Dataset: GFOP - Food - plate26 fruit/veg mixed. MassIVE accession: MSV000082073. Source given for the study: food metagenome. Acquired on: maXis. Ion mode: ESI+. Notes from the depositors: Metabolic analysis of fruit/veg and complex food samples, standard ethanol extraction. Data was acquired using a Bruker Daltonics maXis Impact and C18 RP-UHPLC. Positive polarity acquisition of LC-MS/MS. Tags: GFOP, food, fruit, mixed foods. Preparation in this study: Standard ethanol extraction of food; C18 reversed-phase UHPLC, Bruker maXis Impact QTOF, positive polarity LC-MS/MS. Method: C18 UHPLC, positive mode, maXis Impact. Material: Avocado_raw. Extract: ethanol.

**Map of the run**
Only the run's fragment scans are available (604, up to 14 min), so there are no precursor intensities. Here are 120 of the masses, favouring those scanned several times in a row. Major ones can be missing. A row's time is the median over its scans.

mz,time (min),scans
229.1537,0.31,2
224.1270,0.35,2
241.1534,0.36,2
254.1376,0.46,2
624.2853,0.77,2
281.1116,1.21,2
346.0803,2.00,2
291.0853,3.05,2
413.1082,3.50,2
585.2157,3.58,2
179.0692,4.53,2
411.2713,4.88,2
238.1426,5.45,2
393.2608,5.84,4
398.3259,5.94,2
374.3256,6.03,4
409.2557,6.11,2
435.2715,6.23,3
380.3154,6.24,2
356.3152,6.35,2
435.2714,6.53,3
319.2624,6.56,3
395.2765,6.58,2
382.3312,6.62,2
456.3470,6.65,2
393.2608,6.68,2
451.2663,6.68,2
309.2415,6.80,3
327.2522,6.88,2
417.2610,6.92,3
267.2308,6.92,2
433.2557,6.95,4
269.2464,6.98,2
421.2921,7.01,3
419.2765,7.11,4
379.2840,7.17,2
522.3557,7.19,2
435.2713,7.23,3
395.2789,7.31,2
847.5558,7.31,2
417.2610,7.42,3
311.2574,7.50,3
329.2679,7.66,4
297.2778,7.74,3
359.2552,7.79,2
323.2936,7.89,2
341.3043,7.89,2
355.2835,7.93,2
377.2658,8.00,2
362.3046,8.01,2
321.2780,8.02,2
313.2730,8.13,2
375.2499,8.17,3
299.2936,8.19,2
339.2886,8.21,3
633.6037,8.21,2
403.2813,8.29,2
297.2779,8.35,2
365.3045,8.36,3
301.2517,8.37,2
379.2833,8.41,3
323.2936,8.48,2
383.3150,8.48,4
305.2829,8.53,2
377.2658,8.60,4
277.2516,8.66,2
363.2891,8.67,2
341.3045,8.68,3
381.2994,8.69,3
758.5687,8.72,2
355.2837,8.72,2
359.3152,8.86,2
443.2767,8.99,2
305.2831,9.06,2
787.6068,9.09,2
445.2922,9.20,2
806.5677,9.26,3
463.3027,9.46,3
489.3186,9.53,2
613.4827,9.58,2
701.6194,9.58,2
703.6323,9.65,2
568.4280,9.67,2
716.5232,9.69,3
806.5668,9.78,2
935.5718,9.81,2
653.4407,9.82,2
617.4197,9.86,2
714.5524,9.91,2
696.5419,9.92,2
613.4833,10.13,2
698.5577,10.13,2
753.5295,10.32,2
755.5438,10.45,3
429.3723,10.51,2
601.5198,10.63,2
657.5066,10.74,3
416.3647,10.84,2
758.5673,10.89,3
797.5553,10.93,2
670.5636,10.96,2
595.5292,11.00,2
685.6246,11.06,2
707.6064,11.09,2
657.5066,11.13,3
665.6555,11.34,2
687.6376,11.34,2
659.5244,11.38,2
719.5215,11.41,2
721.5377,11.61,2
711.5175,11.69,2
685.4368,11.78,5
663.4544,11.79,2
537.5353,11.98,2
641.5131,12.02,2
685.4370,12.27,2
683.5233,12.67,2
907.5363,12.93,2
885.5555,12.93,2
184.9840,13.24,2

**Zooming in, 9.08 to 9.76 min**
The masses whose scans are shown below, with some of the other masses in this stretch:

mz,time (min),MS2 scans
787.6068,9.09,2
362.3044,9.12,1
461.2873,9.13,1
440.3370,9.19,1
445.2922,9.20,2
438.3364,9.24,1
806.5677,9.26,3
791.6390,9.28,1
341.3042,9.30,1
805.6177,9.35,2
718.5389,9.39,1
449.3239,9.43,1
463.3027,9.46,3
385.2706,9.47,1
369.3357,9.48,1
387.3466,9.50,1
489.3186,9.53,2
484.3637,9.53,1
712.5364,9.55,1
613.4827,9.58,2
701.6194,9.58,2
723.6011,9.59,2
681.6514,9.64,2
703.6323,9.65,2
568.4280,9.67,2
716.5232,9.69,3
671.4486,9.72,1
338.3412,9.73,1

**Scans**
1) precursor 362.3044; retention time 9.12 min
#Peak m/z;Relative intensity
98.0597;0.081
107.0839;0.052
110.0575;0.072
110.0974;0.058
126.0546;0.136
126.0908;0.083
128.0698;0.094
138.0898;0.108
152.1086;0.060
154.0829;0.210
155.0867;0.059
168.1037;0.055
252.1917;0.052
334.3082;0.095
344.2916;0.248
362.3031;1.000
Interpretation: Composition C23H40NO2+; not identified further. (p = 0.94).
Fragment ions:
m/z 98.0597 C5H8NO+
m/z 107.0839 C8H11+
m/z 126.0546 C6H8NO2+
m/z 126.0908 C7H12NO+
m/z 128.0698 C6H10NO2+
m/z 138.0898 C8H12NO+
m/z 334.3082 C22H40NO+ loss of CO
m/z 344.2916 C23H38NO+ loss of H2O
m/z 362.3031 C23H40NO2+ (precursor)

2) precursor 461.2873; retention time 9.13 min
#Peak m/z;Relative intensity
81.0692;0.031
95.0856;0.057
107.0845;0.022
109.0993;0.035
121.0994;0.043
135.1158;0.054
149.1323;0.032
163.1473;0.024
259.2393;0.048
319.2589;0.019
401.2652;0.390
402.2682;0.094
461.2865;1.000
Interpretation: C25H42NaO6+; most likely C25H42O6 as [M+Na]+. No structure assigned. (p = 0.99).
Fragment ions:
m/z 81.0692 C6H9+
m/z 95.0856 C7H11+
m/z 107.0845 C8H11+
m/z 121.0994 C9H13+
m/z 135.1158 C10H15+
m/z 149.1323 C11H17+
m/z 163.1473 C12H19+
m/z 461.2865 C25H42NaO6+ (precursor)

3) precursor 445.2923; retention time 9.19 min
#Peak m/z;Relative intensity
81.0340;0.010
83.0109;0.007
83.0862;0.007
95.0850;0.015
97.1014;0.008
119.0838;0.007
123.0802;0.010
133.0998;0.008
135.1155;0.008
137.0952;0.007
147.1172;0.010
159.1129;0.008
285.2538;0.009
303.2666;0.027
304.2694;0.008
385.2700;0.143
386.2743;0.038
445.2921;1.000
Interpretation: C25H42NaO5+; most likely C25H42O5 as [M+Na]+. No structure assigned. (p = 0.97).
Fragment ions:
m/z 81.0340 C5H5O+
m/z 83.0109 C2H4NaO2+
m/z 83.0862 C6H11+
m/z 95.0850 C7H11+
m/z 97.1014 C7H13+
m/z 119.0838 C9H11+
m/z 123.0802 C8H11O+
m/z 133.0998 C10H13+
m/z 135.1155 C10H15+
m/z 137.0952 C9H13O+
m/z 147.1172 C11H15+
m/z 303.2666 C21H35O+
m/z 385.2700 C23H38NaO3+ loss of C2H4O2
m/z 445.2921 C25H42NaO5+ (precursor)

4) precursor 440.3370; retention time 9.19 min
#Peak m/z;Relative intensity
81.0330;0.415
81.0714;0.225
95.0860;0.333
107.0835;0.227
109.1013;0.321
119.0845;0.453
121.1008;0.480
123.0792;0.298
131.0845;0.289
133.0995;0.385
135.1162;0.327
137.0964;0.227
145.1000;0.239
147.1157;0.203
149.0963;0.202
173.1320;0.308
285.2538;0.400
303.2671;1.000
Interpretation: Appears at about the same time as scan 3, and the two masses fit one molecule, C25H42O5, as [M+Na]+ there and [M+NH4]+ here. The ion is then C25H46NO5+.
Fragment ions:
m/z 81.0330 C5H5O+
m/z 95.0860 C7H11+
m/z 109.1013 C8H13+
m/z 119.0845 C9H11+
m/z 121.1008 C9H13+
m/z 123.0792 C8H11O+
m/z 131.0845 C10H11+
m/z 133.0995 C10H13+
m/z 135.1162 C10H15+
m/z 137.0964 C9H13O+
m/z 145.1000 C11H13+
m/z 147.1157 C11H15+
m/z 149.0963 C10H13O+
m/z 173.1320 C13H17+
m/z 303.2671 C21H35O+

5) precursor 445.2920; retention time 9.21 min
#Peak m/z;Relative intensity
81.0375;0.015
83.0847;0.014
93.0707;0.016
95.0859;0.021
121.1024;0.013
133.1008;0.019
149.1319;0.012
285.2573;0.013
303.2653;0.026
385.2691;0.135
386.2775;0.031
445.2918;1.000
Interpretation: C25H42NaO5+; most likely C25H42O5 as [M+Na]+. No structure assigned. (p = 0.95).
Fragment ions:
m/z 83.0847 C6H11+
m/z 95.0859 C7H11+
m/z 133.1008 C10H13+
m/z 149.1319 C11H17+
m/z 285.2573 C21H33+
m/z 385.2691 C23H38NaO3+ loss of C2H4O2
m/z 445.2918 C25H42NaO5+ (precursor)

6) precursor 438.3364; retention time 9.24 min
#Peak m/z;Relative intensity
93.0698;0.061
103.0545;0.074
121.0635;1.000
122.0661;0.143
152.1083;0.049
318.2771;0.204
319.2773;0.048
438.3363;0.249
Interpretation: Composition C29H44NO2+; not identified further. (p = 1.00). Class: Phenols.
Fragment ions:
m/z 93.0698 C7H9+
m/z 103.0545 C8H7+
m/z 121.0635 C8H9O+
m/z 318.2771 C21H36NO+
m/z 438.3363 C29H44NO2+ (precursor)

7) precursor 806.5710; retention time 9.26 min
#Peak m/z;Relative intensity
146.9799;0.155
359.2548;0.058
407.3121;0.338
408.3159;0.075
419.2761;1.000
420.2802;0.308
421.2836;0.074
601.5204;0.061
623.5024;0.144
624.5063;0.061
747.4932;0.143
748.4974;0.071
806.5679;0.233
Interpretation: Best ion formula, uncertain: C44H82NNaO8P+. A better scan would help confirm this. (p = 0.70).
Fragment ions:
m/z 146.9799 C2H5NaO4P+
m/z 623.5024 C41H67O4+
m/z 747.4932 C41H73NaO8P+ loss of C3H9N
m/z 806.5679 C44H82NNaO8P+ (precursor)

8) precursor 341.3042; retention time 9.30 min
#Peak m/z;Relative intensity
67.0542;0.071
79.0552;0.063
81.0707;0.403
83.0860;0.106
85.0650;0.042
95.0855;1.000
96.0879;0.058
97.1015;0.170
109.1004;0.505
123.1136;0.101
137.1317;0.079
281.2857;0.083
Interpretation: Composition C21H41O3+; not identified further. (p = 0.99).
Fragment ions:
m/z 67.0542 C5H7+
m/z 83.0860 C6H11+
m/z 85.0650 C5H9O+
m/z 95.0855 C7H11+
m/z 97.1015 C7H13+
m/z 109.1004 C8H13+
m/z 137.1317 C10H17+

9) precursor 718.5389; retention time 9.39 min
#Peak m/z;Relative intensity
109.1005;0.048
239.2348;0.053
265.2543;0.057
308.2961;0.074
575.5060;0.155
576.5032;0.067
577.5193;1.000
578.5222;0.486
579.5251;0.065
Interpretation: phosphatidylethanolamine; PE 34:1; C39H76NO8P; [M+H]+.
Fragment ions:
m/z 109.1005 C8H13+
m/z 239.2348 C16H31O+
m/z 577.5193 C37H69O4+

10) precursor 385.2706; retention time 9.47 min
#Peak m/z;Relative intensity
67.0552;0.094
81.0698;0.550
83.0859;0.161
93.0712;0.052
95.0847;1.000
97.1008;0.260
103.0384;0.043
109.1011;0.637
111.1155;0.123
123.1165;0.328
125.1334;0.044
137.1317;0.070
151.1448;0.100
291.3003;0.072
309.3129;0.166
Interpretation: By mass alone: 137.1317 C10H17+, 123.1165 C9H15+, 111.1155 C8H15+, 109.1011 C8H13+, 97.1008 C7H13+, 95.0847 C7H11+, 83.0859 C6H11+, 81.0698 C6H9+. Candidate ion formulas, none certain: C23H38NaO3+, score 0.45; C25H37O3+, score 0.32. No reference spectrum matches.

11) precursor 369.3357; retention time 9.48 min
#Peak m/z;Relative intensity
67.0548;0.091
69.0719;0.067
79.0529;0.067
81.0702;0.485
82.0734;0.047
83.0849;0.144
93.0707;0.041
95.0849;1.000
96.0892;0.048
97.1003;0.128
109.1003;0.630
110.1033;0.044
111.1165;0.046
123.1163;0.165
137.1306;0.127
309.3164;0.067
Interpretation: Composition C23H45O3+; not identified further. (p = 1.00).
Fragment ions:
m/z 67.0548 C5H7+
m/z 79.0529 C6H7+
m/z 81.0702 C6H9+
m/z 83.0849 C6H11+
m/z 95.0849 C7H11+
m/z 97.1003 C7H13+
m/z 109.1003 C8H13+
m/z 111.1165 C8H15+
m/z 123.1163 C9H15+
m/z 137.1306 C10H17+

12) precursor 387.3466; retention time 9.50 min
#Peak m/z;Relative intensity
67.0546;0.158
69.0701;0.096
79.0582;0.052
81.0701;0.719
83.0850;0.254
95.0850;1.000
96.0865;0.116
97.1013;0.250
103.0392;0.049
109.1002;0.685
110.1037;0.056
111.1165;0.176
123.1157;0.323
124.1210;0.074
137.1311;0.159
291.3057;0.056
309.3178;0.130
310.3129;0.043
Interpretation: C23H47O4+; most likely C23H46O4 as [M+H]+. No structure assigned. (p = 0.99). Class: Fatty Acyls.
Possible structures for C23H46O4 [M+H]+ (probability):
CCCCCCCCCCCCCCCCCC(O)CC(O)COC(C)=O (in silico), p=19%
something else, p=81%
Fragment ions:
m/z 67.0546 C5H7+
m/z 69.0701 C5H9+
m/z 81.0701 C6H9+
m/z 83.0850 C6H11+
m/z 95.0850 C7H11+
m/z 97.1013 C7H13+
m/z 103.0392 C4H7O3+
m/z 109.1002 C8H13+
m/z 111.1165 C8H15+
m/z 123.1157 C9H15+
m/z 137.1311 C10H17+

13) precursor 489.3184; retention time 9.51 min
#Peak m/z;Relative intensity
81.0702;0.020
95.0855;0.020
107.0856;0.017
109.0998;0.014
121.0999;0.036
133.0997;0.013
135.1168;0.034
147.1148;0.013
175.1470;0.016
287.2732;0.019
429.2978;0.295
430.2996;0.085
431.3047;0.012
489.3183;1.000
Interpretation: C27H46NaO6+; most likely C27H46O6 as [M+Na]+. No structure assigned. This ion alone may not settle the call. (p = 0.92).
Fragment ions:
m/z 81.0702 C6H9+
m/z 95.0855 C7H11+
m/z 107.0856 C8H11+
m/z 109.0998 C8H13+
m/z 121.0999 C9H13+
m/z 133.0997 C10H13+
m/z 135.1168 C10H15+
m/z 147.1148 C11H15+
m/z 175.1470 C13H19+
m/z 287.2732 C21H35+
m/z 489.3183 C27H46NaO6+ (precursor)

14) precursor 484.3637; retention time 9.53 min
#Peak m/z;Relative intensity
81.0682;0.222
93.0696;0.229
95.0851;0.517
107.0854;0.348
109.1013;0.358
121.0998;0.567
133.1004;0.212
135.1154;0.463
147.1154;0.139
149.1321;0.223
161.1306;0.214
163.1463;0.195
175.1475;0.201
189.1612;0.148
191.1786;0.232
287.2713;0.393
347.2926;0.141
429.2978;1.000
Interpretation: Comes out with scan 13, and the two masses fit one molecule, C27H46O6, as [M+Na]+ there and [M+NH4]+ here. So this ion is probably C27H50NO6+.
Possible structures for C27H46O6 [M+NH4]+ (probability):
CCCCCC=CCC=CCCCCCCCC(CC(COC(C)=O)OC(C)=O)OC(C)=O (in silico), p=6%
CC(=O)OCCC(CCCC1(C)C(C)CCC2(C)C(COC(C)=O)CCCC12)COC(C)=O (in silico), p=3%
something else, p=91%
Fragment ions:
m/z 81.0682 C6H9+
m/z 93.0696 C7H9+
m/z 95.0851 C7H11+
m/z 107.0854 C8H11+
m/z 109.1013 C8H13+
m/z 121.0998 C9H13+
m/z 133.1004 C10H13+
m/z 135.1154 C10H15+
m/z 147.1154 C11H15+
m/z 149.1321 C11H17+
m/z 161.1306 C12H17+
m/z 163.1463 C12H19+
m/z 175.1475 C13H19+
m/z 191.1786 C14H23+
m/z 287.2713 C21H35+
m/z 347.2926 C23H39O2+

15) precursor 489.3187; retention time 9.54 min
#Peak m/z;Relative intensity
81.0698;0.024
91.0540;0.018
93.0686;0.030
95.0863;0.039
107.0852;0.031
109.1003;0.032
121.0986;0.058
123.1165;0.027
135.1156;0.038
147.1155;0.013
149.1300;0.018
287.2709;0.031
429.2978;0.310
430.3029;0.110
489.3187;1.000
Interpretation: C27H46NaO6+; most likely C27H46O6 as [M+Na]+. No structure assigned. (p = 0.96). Class: Prenol lipids.
Possible structures for C27H46O6 [M+Na]+ (probability):
CC(=O)OCCC(CCCC1(C)C(C)CCC2(C)C(COC(C)=O)CCCC12)COC(C)=O (in silico), p=11%
CC(=O)OCCC(C)CCC1(C)C(C)C(OC(C)=O)C(OC(C)=O)C2C(C)(C)CCCC21C (in silico), p=5%
something else, p=84%
Fragment ions:
m/z 81.0698 C6H9+
m/z 91.0540 C7H7+
m/z 93.0686 C7H9+
m/z 107.0852 C8H11+
m/z 109.1003 C8H13+
m/z 123.1165 C9H15+
m/z 135.1156 C10H15+
m/z 147.1155 C11H15+
m/z 489.3187 C27H46NaO6+ (precursor)

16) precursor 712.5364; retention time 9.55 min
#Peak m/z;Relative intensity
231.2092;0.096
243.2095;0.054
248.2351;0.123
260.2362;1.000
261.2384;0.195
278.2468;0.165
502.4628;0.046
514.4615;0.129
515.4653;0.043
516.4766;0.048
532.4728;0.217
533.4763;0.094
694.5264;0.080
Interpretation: Tentatively the lipid HexCer 34:3;O3 (C40H73NO9, [M+H]+). (p = 0.60).
Fragment ions:
m/z 231.2092 C17H27+
m/z 243.2095 C18H27+
m/z 248.2351 C17H30N+
m/z 260.2362 C18H30N+
m/z 278.2468 C18H32NO+
m/z 514.4615 C34H60NO2+
m/z 516.4766 C34H62NO2+
m/z 532.4728 C34H62NO3+
m/z 694.5264 C40H72NO8+ loss of H2O

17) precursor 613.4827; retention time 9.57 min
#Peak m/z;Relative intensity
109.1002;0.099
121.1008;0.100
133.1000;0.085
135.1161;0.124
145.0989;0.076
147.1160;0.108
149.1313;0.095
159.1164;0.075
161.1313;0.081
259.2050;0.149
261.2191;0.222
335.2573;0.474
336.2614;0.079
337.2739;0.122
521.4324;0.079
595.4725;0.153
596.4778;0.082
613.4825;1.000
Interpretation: C39H65O5+; most likely C39H64O5 as [M+H]+. No structure assigned. (p = 0.95). Class: Glycerolipids.
Fragment ions:
m/z 109.1002 C8H13+
m/z 121.1008 C9H13+
m/z 133.1000 C10H13+
m/z 135.1161 C10H15+
m/z 147.1160 C11H15+
m/z 149.1313 C11H17+
m/z 159.1164 C12H15+
m/z 161.1313 C12H17+
m/z 259.2050 C18H27O+
m/z 261.2191 C18H29O+
m/z 335.2573 C21H35O3+
m/z 337.2739 C21H37O3+
m/z 521.4324 C36H57O2+ loss of C3H8O3
m/z 595.4725 C39H63O4+ loss of H2O
m/z 596.4778 C39H64O4+•
m/z 613.4825 C39H65O5+ (precursor)

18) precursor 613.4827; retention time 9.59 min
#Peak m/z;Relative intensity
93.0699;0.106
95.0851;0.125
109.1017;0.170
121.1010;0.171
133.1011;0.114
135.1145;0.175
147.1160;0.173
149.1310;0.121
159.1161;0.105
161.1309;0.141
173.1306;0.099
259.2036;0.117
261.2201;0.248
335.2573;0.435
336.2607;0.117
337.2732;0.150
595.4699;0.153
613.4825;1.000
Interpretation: C39H65O5+; most likely C39H64O5 as [M+H]+. No structure assigned. (p = 0.93).
Fragment ions:
m/z 93.0699 C7H9+
m/z 95.0851 C7H11+
m/z 109.1017 C8H13+
m/z 121.1010 C9H13+
m/z 133.1011 C10H13+
m/z 147.1160 C11H15+
m/z 149.1310 C11H17+
m/z 159.1161 C12H15+
m/z 161.1309 C12H17+
m/z 173.1306 C13H17+
m/z 259.2036 C18H27O+
m/z 261.2201 C18H29O+
m/z 335.2573 C21H35O3+
m/z 337.2732 C21H37O3+
m/z 595.4699 C39H63O4+ loss of H2O
m/z 613.4825 C39H65O5+ (precursor)

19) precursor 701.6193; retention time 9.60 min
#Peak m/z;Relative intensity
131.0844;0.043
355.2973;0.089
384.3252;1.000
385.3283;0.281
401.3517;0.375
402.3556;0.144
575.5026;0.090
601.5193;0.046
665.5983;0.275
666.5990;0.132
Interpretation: Best ion formula, uncertain: C44H81N2O4+. (p = 0.67). Class: Fatty Acyls.
Possible structures for C44H80N2O4 [M+H]+ (probability):
CCCCCCC(O)CCCCCCCCCCC(=O)NCc1cccc(CNC(=O)CCCCCCCCCCC(O)CCCCCC)c1, p=28%
CCCCCCC(O)CCCCCCCCCCC(=O)NCc1ccc(CNC(=O)CCCCCCCCCCC(O)CCCCCC)cc1, p=17%
CCCCCCCC(O)CCCCCCCCCC(=O)NCc1cccc(CNC(=O)CCCCCCCCCC(O)CCCCCCC)c1, p=3%
something else, p=52%
Fragment ions:
m/z 131.0844 C10H11+
m/z 355.2973 C25H39O+
m/z 384.3252 C26H42NO+
m/z 401.3517 C26H45N2O+
m/z 575.5026 C37H67O4+
m/z 665.5983 C44H77N2O2+ loss of 2 H2O

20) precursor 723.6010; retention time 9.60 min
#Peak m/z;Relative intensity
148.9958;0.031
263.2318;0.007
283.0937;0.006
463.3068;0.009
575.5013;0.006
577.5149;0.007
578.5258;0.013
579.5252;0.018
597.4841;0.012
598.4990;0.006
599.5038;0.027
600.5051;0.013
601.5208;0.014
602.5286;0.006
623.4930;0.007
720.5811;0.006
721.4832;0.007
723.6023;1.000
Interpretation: Best ion formula, uncertain: C44H80N2NaO4+. This ion alone may not settle the call. (p = 0.72).
Fragment ions:
m/z 148.9958 C4H2N2NaO3+
m/z 599.5038 C39H67O4+
m/z 601.5208 C36H70N2NaO3+
m/z 602.5286 C42H68NO+
m/z 623.4930 C39H68NaO4+
m/z 723.6023 C44H80N2NaO4+ (precursor)

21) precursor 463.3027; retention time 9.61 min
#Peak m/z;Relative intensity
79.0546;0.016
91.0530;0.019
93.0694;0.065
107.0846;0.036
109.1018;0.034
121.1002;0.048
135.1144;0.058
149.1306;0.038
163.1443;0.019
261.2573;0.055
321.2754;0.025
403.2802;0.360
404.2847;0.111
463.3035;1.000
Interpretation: Best ion formula, uncertain: C25H44NaO6+.
Fragment ions:
m/z 79.0546 C6H7+
m/z 91.0530 C7H7+
m/z 93.0694 C7H9+
m/z 107.0846 C8H11+
m/z 121.1002 C9H13+
m/z 149.1306 C11H17+
m/z 261.2573 C19H33+
m/z 403.2802 C23H40NaO4+ loss of C2H4O2
m/z 463.3035 C25H44NaO6+ (precursor)

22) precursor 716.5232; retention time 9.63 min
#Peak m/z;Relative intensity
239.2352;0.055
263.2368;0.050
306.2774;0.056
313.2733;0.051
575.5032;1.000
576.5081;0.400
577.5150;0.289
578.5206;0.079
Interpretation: Level 3: PE 34:2 | C39H74NO8P | [M+H]+. Sum composition; the individual chains are not resolved.
Fragment ions:
m/z 239.2352 C16H31O+
m/z 263.2368 C18H31O+
m/z 306.2774 C20H36NO+
m/z 313.2733 C19H37O3+
m/z 575.5032 C37H67O4+
m/z 577.5150 C37H69O4+

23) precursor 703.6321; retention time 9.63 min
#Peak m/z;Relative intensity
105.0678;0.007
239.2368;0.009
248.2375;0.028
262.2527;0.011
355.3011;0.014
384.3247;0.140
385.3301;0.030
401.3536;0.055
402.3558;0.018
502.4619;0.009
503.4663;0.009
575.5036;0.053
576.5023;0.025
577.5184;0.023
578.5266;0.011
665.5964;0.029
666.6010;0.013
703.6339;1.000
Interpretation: Tentatively CCCCCCCCC=CCCCCCCCC(=O)OCC(CN1CCN(C)CC1)OC(=O)CCCCCCCC=CCCCCCCCC or a related isomer (C44H82N2O4, [M+H]+). A better scan would help confirm this. (p = 0.66).
Fragment ions:
m/z 239.2368 C16H31O+
m/z 248.2375 C17H30N+
m/z 262.2527 C18H32N+
m/z 384.3247 C26H42NO+
m/z 502.4619 C33H60NO2+
m/z 575.5036 C37H67O4+
m/z 577.5184 C37H69O4+
m/z 703.6339 C44H83N2O4+ (precursor)

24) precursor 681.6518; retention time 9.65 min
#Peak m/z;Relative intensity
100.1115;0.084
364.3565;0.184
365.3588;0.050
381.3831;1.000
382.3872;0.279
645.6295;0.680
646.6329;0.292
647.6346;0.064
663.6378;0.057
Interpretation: Tentatively CCCCCCC(O)CCCCCCCCCCC(=O)NCCCCCCNC(=O)CCCCCCCCCCC(O)CCCCCC or a related isomer (C42H84N2O4, [M+H]+). (p = 0.51). Class: Fatty Acyls.
Fragment ions:
m/z 100.1115 C6H14N+
m/z 364.3565 C24H46NO+
m/z 381.3831 C24H49N2O+
m/z 645.6295 C42H81N2O2+ loss of 2 H2O
m/z 663.6378 C42H83N2O3+ loss of H2O

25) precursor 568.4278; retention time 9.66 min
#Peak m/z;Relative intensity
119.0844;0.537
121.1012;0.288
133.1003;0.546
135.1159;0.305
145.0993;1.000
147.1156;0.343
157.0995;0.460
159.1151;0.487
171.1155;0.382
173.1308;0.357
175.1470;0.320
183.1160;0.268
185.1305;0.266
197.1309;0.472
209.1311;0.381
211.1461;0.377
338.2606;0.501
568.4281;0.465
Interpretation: By mass alone: 171.1155 C13H15+, 147.1156 C11H15+, 135.1159 C10H15+, 133.1003 C10H13+, 121.1012 C9H13+, 119.0844 C9H11+. Candidate ion formulas, none certain: C31H58N3O6+, score 0.09. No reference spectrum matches.

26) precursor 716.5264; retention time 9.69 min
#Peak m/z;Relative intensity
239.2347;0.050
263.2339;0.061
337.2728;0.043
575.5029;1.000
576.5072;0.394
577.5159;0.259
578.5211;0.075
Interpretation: C39H75NO8P+; most likely C39H74NO8P as [M+H]+. No structure assigned. (p = 0.98). Class: Glycerophospholipids.
Fragment ions:
m/z 239.2347 C16H31O+
m/z 263.2339 C18H31O+
m/z 337.2728 C21H37O3+
m/z 575.5029 C37H67O4+
m/z 577.5159 C37H69O4+

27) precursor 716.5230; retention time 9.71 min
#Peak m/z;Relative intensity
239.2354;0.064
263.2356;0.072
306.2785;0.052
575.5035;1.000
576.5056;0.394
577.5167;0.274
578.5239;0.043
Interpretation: phosphatidylethanolamine; PE 34:2; C39H74NO8P; [M+H]+.
Fragment ions:
m/z 239.2354 C16H31O+
m/z 263.2356 C18H31O+
m/z 306.2785 C20H36NO+
m/z 575.5035 C37H67O4+
m/z 577.5167 C37H69O4+

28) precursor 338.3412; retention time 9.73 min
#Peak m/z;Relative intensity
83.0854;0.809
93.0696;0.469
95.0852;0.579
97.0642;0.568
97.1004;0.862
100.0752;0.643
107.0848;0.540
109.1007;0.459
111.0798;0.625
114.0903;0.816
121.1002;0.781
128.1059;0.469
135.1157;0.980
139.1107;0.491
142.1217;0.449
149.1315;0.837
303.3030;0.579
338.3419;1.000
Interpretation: Composition C22H44NO+; not identified further. (p = 1.00). Class: Fatty Acyls.
Fragment ions:
m/z 83.0854 C6H11+
m/z 93.0696 C7H9+
m/z 95.0852 C7H11+
m/z 97.0642 C6H9O+
m/z 97.1004 C7H13+
m/z 100.0752 C5H10NO+
m/z 107.0848 C8H11+
m/z 109.1007 C8H13+
m/z 111.0798 C7H11O+
m/z 114.0903 C6H12NO+
m/z 121.1002 C9H13+
m/z 128.1059 C7H14NO+
m/z 135.1157 C10H15+
m/z 139.1107 C9H15O+
m/z 142.1217 C8H16NO+
m/z 149.1315 C11H17+
m/z 303.3030 C22H39+ loss of H2O + NH3
m/z 338.3419 C22H44NO+ (precursor)

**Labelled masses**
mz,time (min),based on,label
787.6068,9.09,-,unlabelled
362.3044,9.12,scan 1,C23H40NO2+
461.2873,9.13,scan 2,probably C25H42O6 [M+Na]+
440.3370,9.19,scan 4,probably C25H42O5 [M+NH4]+
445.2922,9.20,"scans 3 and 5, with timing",probably [M+Na]+ of the molecule that gives 440.3370 (C25H42O5)
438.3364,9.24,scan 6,C29H44NO2+
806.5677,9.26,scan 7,tentatively C44H82NNaO8P+
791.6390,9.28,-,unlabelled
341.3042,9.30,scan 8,C21H41O3+
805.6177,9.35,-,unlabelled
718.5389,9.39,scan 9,"PE 34:1, C39H76NO8P [M+H]+"
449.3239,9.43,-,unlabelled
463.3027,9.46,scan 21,tentatively C25H44NaO6+
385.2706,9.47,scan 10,unlabelled
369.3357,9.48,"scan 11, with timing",probably [M+H-H2O]+ of the molecule that gives 387.3466 (C23H46O4)
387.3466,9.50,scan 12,probably C23H46O4 [M+H]+
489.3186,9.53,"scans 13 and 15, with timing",probably [M+Na]+ of the molecule that gives 484.3637 (C27H46O6)
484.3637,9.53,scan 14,probably C27H46O6 [M+NH4]+
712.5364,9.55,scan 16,"tentatively HexCer 34:3;O3, C40H73NO9 [M+H]+"
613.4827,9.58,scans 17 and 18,probably C39H64O5 [M+H]+
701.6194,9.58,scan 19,tentatively C44H81N2O4+
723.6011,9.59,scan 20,tentatively C44H80N2NaO4+
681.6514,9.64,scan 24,"tentatively CCCCCCC(O)CCCCCCCCCCC(=O)NCCCCCCNC(=O)CCCCCCCCCCC(O)CCCCCC or an isomer, C42H84N2O4 [M+H]+, usually a lab contaminant"
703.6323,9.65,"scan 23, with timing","tentatively CCCCCCCCC=CCCCCCCCC(=O)OCC(CN1CCN(C)CC1)OC(=O)CCCCCCCC=CCCCCCCCC or an isomer, C44H82N2O4 [M+H]+, though it may just be [M+Na]+ of the molecule that gives 681.6514 (C42H84N2O4), usually a lab contaminant"
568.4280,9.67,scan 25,unlabelled
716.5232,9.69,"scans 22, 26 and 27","PE 34:2, C39H74NO8P [M+H]+"
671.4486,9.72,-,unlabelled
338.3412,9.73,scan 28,C22H44NO+

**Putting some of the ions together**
- At 9.19 min, 2 masses probably come from one molecule, C25H42O5: 440.3370 [M+NH4]+ and 445.2922 [M+Na]+.
- At 9.50 min, 2 masses probably come from one molecule, C23H46O4: 387.3466 [M+H]+ and 369.3357 [M+H-H2O]+.
- At 9.53 min, 2 masses probably come from one molecule, C27H46O6: 484.3637 [M+NH4]+ and 489.3186 [M+Na]+.